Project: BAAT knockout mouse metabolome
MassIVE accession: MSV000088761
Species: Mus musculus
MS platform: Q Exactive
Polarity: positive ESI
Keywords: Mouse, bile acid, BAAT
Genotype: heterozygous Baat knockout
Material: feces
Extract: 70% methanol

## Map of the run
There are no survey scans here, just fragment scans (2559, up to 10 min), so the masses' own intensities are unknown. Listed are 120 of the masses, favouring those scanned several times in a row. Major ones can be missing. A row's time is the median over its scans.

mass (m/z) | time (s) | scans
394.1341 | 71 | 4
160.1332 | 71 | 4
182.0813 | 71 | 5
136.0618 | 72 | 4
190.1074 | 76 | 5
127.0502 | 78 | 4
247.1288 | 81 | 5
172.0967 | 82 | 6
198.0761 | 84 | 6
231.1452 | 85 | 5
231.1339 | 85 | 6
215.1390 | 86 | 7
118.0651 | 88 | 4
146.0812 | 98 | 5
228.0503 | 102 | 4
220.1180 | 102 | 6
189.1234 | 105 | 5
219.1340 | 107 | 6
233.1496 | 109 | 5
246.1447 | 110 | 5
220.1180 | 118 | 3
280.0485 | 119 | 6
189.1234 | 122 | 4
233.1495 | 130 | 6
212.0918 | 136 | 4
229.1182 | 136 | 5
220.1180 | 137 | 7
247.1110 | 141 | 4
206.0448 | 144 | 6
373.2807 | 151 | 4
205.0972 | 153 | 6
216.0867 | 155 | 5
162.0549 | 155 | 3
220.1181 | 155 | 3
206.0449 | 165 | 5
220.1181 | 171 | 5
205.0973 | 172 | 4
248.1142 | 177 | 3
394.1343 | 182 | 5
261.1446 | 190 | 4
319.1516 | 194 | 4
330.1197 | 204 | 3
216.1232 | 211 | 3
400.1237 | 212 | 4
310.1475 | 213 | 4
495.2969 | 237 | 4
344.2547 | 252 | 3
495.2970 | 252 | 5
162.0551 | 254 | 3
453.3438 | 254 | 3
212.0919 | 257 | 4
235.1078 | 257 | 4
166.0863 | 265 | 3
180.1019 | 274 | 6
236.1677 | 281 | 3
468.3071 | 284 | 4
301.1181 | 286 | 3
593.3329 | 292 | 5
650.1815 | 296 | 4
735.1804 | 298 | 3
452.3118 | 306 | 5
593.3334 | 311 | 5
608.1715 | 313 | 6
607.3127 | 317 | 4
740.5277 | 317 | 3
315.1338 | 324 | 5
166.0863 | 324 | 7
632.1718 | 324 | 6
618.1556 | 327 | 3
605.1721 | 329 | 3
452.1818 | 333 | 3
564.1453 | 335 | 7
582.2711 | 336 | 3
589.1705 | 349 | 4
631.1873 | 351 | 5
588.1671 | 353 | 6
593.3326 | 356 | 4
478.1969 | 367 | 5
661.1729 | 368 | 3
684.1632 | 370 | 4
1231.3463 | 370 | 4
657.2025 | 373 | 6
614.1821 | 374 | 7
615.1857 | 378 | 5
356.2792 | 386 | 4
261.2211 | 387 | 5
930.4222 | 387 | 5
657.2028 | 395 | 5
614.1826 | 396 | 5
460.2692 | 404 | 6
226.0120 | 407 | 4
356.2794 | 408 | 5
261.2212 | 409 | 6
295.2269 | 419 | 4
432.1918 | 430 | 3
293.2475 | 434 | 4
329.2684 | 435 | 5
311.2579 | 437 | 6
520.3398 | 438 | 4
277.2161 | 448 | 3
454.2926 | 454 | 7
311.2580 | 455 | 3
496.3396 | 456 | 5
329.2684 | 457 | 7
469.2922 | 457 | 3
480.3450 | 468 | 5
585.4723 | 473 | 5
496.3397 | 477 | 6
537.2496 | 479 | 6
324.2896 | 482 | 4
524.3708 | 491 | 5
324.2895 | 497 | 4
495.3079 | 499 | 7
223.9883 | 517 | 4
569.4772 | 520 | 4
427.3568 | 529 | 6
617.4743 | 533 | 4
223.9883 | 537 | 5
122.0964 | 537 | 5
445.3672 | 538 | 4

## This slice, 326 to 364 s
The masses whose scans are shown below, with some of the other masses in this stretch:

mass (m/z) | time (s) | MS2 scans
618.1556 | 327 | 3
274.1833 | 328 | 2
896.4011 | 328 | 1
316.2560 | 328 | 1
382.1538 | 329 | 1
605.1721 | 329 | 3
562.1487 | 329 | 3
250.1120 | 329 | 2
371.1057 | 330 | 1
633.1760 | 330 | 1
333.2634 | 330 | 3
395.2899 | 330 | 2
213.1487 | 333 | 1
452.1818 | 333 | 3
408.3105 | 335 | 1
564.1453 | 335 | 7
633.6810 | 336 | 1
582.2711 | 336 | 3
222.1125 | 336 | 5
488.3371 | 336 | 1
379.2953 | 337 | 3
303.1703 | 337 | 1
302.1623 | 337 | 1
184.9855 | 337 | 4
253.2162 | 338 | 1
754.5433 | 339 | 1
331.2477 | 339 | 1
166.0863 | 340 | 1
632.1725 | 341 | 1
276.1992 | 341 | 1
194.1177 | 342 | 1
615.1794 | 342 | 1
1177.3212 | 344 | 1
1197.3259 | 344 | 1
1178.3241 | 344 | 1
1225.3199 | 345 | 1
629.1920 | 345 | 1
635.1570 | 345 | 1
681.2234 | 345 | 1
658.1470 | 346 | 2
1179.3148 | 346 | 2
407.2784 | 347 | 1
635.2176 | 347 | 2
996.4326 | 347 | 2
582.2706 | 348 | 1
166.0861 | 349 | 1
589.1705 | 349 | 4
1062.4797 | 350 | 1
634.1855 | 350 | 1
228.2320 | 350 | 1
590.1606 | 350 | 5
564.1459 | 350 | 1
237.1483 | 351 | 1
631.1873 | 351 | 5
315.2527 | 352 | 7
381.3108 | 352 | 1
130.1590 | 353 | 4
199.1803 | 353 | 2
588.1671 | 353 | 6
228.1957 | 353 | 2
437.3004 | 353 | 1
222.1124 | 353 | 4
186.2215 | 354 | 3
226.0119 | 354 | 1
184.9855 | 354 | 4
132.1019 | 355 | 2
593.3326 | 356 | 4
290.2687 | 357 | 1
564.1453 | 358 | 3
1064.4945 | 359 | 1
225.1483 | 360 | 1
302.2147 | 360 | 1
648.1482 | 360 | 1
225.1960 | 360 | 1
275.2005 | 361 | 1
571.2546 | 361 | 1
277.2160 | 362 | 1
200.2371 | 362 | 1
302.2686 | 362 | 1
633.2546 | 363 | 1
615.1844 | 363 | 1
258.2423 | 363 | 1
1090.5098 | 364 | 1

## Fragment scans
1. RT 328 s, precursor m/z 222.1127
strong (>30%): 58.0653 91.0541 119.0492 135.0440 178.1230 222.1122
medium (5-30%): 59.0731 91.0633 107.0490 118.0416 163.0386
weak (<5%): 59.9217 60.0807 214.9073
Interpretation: The ion is C12H16NO3+.

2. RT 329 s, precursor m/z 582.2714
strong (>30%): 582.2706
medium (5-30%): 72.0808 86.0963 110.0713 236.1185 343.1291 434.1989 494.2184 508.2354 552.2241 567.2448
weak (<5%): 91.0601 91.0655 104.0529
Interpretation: Tentative composition C27H45NNaO9S+. This ion alone may not settle the call.

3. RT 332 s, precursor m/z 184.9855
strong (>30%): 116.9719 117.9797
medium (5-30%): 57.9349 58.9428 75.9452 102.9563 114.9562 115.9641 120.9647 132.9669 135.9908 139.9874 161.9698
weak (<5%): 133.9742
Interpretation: Reads as inorganic or metal-containing ion.

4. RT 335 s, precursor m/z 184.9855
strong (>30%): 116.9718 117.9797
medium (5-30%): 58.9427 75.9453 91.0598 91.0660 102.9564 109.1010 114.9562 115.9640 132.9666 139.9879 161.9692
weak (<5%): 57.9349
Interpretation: Reads as inorganic or metal-containing ion.

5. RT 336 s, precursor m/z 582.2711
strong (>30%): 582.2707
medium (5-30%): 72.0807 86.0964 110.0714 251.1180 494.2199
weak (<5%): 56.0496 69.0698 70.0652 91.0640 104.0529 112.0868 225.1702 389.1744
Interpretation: Tentative composition C27H45NNaO9S+. This ion alone may not settle the call.

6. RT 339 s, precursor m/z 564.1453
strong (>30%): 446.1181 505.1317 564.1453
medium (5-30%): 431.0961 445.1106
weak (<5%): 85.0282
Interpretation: Fragments with one fitting formula: 85.0282 C4H5O2+. Candidate ion formulas, none certain: C31H27NNaO6S+ 0.10.

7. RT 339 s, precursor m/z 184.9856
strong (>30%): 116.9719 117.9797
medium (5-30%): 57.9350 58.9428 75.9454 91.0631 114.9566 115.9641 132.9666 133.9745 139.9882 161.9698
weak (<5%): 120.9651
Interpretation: Reads as inorganic or metal-containing ion.

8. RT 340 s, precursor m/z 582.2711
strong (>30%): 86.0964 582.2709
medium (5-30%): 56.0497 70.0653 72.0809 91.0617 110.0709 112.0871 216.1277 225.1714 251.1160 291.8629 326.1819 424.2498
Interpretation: Tentative composition C27H45NNaO9S+. This ion alone may not settle the call.

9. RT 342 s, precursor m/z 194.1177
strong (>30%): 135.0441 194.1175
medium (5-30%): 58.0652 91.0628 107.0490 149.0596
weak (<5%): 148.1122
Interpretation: Neutral losses: C2H7N to 149.0596, C3H9N to 135.0441. Assigned product ions: 149.0596 C9H9O2+, 148.1122 C10H14N+, 135.0441 C8H7O2+, 107.0490 C7H7O+, 58.0652 C3H8N+. Tentatively (4-carboxyphenyl)methyl-trimethylazanium, C[N+](C)(C)Cc1ccc(C(=O)O)cc1 (C11H16NO2, [M]+).
Chance of each structure for C11H16NO2 [M]+: (4-carboxyphenyl)methyl-trimethylazanium, C[N+](C)(C)Cc1ccc(C(=O)O)cc1 (0.55); (3-carboxyphenyl)methyl-trimethylazanium, C[N+](C)(C)Cc1cccc(C(=O)O)c1 (0.06); something else (0.39)

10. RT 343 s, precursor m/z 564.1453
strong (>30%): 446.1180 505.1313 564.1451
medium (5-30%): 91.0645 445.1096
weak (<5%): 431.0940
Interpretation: Candidate ion formulas, none certain: C20H32NNaO14P+ 0.60. Top candidate: [M+Na]+ of C20H32NO14P.

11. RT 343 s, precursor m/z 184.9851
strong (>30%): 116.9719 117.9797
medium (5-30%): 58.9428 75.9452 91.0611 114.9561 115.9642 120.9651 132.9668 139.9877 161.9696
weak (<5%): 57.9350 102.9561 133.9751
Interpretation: Reads as inorganic or metal-containing ion.

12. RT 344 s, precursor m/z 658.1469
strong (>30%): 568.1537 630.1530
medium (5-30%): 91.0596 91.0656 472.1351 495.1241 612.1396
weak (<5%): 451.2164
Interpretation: Neutral losses: CO to 630.1530, CH2O2 to 612.1396.

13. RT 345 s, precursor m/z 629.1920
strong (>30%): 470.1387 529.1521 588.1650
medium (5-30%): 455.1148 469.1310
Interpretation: Candidate ion formulas, none certain: C37H29N2O8+ 0.23.

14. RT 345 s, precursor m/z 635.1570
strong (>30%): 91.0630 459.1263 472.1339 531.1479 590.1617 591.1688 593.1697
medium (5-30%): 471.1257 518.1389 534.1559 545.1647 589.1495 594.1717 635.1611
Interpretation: Neutral losses: CO2 to 591.1688, C6H8O6 to 459.1263.

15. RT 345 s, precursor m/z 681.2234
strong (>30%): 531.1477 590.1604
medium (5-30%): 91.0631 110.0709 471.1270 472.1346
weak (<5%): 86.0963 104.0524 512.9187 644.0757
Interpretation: Neutral losses: C3H9NO2 to 590.1604. Fragments with one fitting formula: 110.0709 C5H8N3+.

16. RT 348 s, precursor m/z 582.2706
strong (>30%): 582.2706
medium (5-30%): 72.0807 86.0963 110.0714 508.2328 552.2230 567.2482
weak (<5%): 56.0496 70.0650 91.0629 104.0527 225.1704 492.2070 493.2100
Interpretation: Tentative composition C27H45NNaO9S+. This ion alone may not settle the call.

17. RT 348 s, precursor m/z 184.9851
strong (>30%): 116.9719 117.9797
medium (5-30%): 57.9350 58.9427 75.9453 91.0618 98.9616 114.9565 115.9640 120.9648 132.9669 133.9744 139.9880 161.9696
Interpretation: Reads as inorganic or metal-containing ion.

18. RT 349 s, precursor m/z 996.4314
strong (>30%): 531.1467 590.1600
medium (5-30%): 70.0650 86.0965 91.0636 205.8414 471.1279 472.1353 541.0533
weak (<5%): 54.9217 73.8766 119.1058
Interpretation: Fragments with one fitting formula: 86.0965 C5H12N+, 70.0650 C4H8N+.

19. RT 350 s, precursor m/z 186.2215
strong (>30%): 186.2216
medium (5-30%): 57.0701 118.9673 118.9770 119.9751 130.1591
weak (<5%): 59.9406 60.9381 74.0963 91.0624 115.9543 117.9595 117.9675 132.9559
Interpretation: Neutral losses: C4H8 to 130.1591. Peaks explained: 130.1591 C8H20N+, 57.0701 C4H9+. The ion is C12H28N+.

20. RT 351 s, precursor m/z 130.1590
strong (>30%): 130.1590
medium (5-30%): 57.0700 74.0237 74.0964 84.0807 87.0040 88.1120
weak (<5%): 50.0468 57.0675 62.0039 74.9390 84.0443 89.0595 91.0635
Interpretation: Neutral losses: C3H6 to 88.1120, C4H8 to 74.0964. Fragments: 88.1120 C5H14N+, 74.0964 C4H12N+, 57.0700 C4H9+. The ion is C8H20N+. May be an in-source fragment.

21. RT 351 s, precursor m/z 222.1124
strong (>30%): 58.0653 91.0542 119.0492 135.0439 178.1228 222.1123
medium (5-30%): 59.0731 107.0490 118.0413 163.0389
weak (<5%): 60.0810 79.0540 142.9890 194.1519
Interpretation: Assigned ions: 135.0439 C8H7O2+, 119.0492 C8H7O+, 91.0542 C7H7+, 58.0653 C3H8N+. The ion is C12H16NO3+.

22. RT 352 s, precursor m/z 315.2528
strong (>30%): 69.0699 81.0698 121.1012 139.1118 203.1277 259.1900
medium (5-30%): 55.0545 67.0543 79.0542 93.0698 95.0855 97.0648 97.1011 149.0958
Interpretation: Assigned product ions: 259.1900 C14H27O4+, 203.1277 C10H19O4+, 139.1118 C9H15O+, 121.1012 C9H13+, 81.0698 C6H9+, 69.0699 C5H9+. Level 2: Dibutyl sebacate | C18H34O4 | [M+H]+ | O(CCCC)C(=O)CCCCCCCCC(=O)OCCCC. Belongs to Lipids and lipid-like molecules / Fatty Acyls.

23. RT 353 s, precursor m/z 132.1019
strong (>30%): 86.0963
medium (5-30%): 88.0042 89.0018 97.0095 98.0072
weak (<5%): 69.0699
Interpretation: Fragments: 86.0963 C5H12N+, 69.0699 C5H9+. C6H14NO2+; most likely C6H13NO2 as [M+H]+. No structure assigned. Likely class: Carboxylic acids and derivatives.
Chance of each structure for C6H13NO2 [M+H]+: Leucine, CC(C)CC(N)C(=O)O (0.13); Isoleucine, CCC(C)C(N)C(=O)O (0.06); Norleucine, CCCCC(N)C(=O)O (0.04); something else (0.77)

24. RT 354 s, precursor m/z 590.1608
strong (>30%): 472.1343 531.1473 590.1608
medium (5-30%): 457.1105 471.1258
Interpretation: Candidate ion formulas, none certain: C26H28N3O13+ 0.09.

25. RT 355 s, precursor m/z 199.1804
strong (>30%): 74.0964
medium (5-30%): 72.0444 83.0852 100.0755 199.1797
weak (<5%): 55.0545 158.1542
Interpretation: C11H23N2O+; most likely C11H22N2O as [M+H]+. No structure assigned. Likely class: Organic carbonic acids and derivatives.
Chance of each structure for C11H22N2O [M+H]+: 3-cyclohexyl-1,1-diethylurea, CCN(CC)C(=O)NC1CCCCC1 (0.20); something else (0.80)

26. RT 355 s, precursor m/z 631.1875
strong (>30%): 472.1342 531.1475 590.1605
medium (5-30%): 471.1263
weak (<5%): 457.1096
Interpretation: Candidate ion formulas, none certain: C24H37N2NaO14P+ 0.10.

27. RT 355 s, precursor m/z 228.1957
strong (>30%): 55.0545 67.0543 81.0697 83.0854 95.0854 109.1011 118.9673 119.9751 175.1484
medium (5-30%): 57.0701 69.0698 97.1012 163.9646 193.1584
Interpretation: Assigned ions: 109.1011 C8H13+, 95.0854 C7H11+, 67.0543 C5H7+. The ion is C13H26NO2+.

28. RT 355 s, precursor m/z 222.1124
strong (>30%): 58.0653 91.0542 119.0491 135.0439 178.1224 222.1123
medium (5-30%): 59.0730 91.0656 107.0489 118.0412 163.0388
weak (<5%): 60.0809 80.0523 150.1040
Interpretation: Assigned ions: 119.0491 C8H7O+, 58.0653 C3H8N+. The ion is C12H16NO3+.

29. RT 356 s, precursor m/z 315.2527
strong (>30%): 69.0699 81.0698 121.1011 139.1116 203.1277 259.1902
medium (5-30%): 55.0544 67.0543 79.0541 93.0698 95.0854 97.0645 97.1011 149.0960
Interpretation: Peaks explained: 203.1277 C10H19O4+, 121.1011 C9H13+. Level 2: Dibutyl sebacate | C18H34O4 | [M+H]+ | CCCCOC(=O)CCCCCCCCC(=O)OCCCC. Belongs to Lipids and lipid-like molecules > Fatty Acyls.

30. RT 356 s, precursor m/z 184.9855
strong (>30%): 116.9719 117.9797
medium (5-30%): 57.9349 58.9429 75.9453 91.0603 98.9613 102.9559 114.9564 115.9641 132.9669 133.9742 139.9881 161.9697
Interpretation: Reads as inorganic or metal-containing ion.

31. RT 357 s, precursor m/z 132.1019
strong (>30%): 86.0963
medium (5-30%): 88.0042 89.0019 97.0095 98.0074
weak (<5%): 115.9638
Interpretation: C6H14NO2+; most likely C6H13NO2 as [M+H]+. No structure assigned. Likely class: Carboxylic acids and derivatives.
Chance of each structure for C6H13NO2 [M+H]+: Leucine, CC(C)CC(N)C(=O)O (0.13); Isoleucine, CCC(C)C(N)C(=O)O (0.06); Norleucine, CCCCC(N)C(=O)O (0.04); something else (0.77)

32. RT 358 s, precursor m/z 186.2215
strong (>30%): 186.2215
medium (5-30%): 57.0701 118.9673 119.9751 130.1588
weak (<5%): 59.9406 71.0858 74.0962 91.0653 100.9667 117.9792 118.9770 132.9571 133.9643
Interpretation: Neutral losses: C4H8 to 130.1588. Fragment formulas: 130.1588 C8H20N+, 57.0701 C4H9+. The ion is C12H28N+.

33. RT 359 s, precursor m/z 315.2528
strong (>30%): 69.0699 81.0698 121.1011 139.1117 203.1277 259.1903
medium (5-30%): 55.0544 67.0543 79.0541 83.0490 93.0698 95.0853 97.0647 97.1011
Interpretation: Assigned ions: 203.1277 C10H19O4+, 139.1117 C9H15O+, 121.1011 C9H13+. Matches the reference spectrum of Dibutyl sebacate. Formula C18H34O4, ion [M+H]+, structure CCCCOC(=O)CCCCCCCCC(=O)OCCCC. (Lipids and lipid-like molecules > Fatty Acyls)

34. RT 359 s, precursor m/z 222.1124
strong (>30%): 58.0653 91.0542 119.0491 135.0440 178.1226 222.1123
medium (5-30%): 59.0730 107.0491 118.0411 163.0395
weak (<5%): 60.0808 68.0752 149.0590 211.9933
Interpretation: Fragments: 119.0491 C8H7O+, 91.0542 C7H7+, 58.0653 C3H8N+. The ion is C12H16NO3+.

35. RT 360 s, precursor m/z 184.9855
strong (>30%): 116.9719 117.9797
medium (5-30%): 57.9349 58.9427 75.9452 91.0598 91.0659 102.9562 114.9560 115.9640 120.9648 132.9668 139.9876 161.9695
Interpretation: Reads as inorganic or metal-containing ion.

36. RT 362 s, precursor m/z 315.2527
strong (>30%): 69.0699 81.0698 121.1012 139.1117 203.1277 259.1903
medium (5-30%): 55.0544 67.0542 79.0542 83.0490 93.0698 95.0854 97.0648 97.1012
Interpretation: Assigned product ions: 259.1903 C14H27O4+, 203.1277 C10H19O4+, 139.1117 C9H15O+, 121.1012 C9H13+. Dibutyl sebacate, C18H34O4, [M+H]+, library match (level 2). SMILES C(CCCCC(=O)OCCCC)CCCC(=O)OCCCC. (Fatty Acyls)

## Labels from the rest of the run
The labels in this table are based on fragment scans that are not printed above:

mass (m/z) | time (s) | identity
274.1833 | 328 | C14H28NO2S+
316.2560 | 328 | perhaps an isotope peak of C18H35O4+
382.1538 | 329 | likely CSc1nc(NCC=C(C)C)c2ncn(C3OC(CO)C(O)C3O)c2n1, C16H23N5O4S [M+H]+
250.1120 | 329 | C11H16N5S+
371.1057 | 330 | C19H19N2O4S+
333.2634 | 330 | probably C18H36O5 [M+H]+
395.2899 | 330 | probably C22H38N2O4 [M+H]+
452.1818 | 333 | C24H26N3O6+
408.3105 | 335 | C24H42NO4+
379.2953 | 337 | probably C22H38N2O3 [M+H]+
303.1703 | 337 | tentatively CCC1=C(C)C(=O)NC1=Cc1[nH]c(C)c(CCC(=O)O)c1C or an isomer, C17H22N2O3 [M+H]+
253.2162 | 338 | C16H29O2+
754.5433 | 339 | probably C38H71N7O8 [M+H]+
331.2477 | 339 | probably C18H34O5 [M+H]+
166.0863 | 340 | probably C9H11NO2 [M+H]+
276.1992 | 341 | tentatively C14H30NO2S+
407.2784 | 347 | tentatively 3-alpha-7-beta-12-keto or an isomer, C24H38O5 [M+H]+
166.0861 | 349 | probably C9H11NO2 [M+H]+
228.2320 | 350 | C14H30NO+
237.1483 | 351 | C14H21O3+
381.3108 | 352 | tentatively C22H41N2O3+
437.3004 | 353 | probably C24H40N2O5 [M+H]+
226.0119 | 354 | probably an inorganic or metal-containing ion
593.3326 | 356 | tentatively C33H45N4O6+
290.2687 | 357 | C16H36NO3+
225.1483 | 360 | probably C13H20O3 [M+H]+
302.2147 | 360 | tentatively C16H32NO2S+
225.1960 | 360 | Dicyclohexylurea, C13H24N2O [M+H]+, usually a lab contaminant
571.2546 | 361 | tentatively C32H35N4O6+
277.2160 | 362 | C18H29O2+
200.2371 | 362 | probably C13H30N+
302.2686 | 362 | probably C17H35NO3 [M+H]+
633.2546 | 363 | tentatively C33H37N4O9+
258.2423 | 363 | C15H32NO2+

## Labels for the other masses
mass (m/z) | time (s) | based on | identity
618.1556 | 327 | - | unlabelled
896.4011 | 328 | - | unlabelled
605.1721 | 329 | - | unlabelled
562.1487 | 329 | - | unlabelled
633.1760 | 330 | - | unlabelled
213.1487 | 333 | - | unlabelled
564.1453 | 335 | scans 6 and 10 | unlabelled
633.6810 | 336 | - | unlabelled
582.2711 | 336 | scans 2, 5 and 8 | tentatively C27H45NNaO9S+
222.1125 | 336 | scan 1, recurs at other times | C12H16NO3+ (perhaps background, or a peak's tail)
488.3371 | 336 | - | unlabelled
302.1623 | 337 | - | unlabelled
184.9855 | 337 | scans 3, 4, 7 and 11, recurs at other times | probably an inorganic or metal-containing ion (perhaps background, or a peak's tail)
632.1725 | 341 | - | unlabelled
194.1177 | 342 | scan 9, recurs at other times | tentatively (4-carboxyphenyl)methyl-trimethylazanium, C11H16NO2 [M]+, usually a lab contaminant (perhaps background, or a peak's tail)
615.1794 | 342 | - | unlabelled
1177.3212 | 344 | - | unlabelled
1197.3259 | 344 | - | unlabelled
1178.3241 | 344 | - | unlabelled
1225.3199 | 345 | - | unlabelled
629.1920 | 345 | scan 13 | unlabelled
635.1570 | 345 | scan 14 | unlabelled
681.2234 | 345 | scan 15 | unlabelled
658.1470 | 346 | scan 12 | unlabelled
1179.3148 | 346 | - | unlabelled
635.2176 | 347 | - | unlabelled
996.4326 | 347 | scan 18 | unlabelled
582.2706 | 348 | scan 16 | tentatively C27H45NNaO9S+
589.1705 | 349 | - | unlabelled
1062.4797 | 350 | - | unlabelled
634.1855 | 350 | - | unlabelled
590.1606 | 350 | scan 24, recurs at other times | unlabelled (perhaps background, or a peak's tail)
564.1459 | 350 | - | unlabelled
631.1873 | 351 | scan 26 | unlabelled
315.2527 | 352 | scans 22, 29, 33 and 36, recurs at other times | putatively Dibutyl sebacate, C18H34O4 [M+H]+, usually a lab contaminant (perhaps background, or a peak's tail)
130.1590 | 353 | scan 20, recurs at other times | probably C8H20N+ (perhaps background, or a peak's tail)
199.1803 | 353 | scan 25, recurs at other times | probably C11H22N2O [M+H]+ (perhaps background, or a peak's tail)
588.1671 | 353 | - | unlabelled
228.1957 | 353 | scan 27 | C13H26NO2+
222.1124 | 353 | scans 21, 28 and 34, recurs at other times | C12H16NO3+ (perhaps background, or a peak's tail)
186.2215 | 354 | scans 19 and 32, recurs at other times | probably C12H28N+ (perhaps background, or a peak's tail)
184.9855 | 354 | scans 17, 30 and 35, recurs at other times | probably an inorganic or metal-containing ion (perhaps background, or a peak's tail)
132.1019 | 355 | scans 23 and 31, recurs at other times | probably C6H13NO2 [M+H]+ (perhaps background, or a peak's tail)
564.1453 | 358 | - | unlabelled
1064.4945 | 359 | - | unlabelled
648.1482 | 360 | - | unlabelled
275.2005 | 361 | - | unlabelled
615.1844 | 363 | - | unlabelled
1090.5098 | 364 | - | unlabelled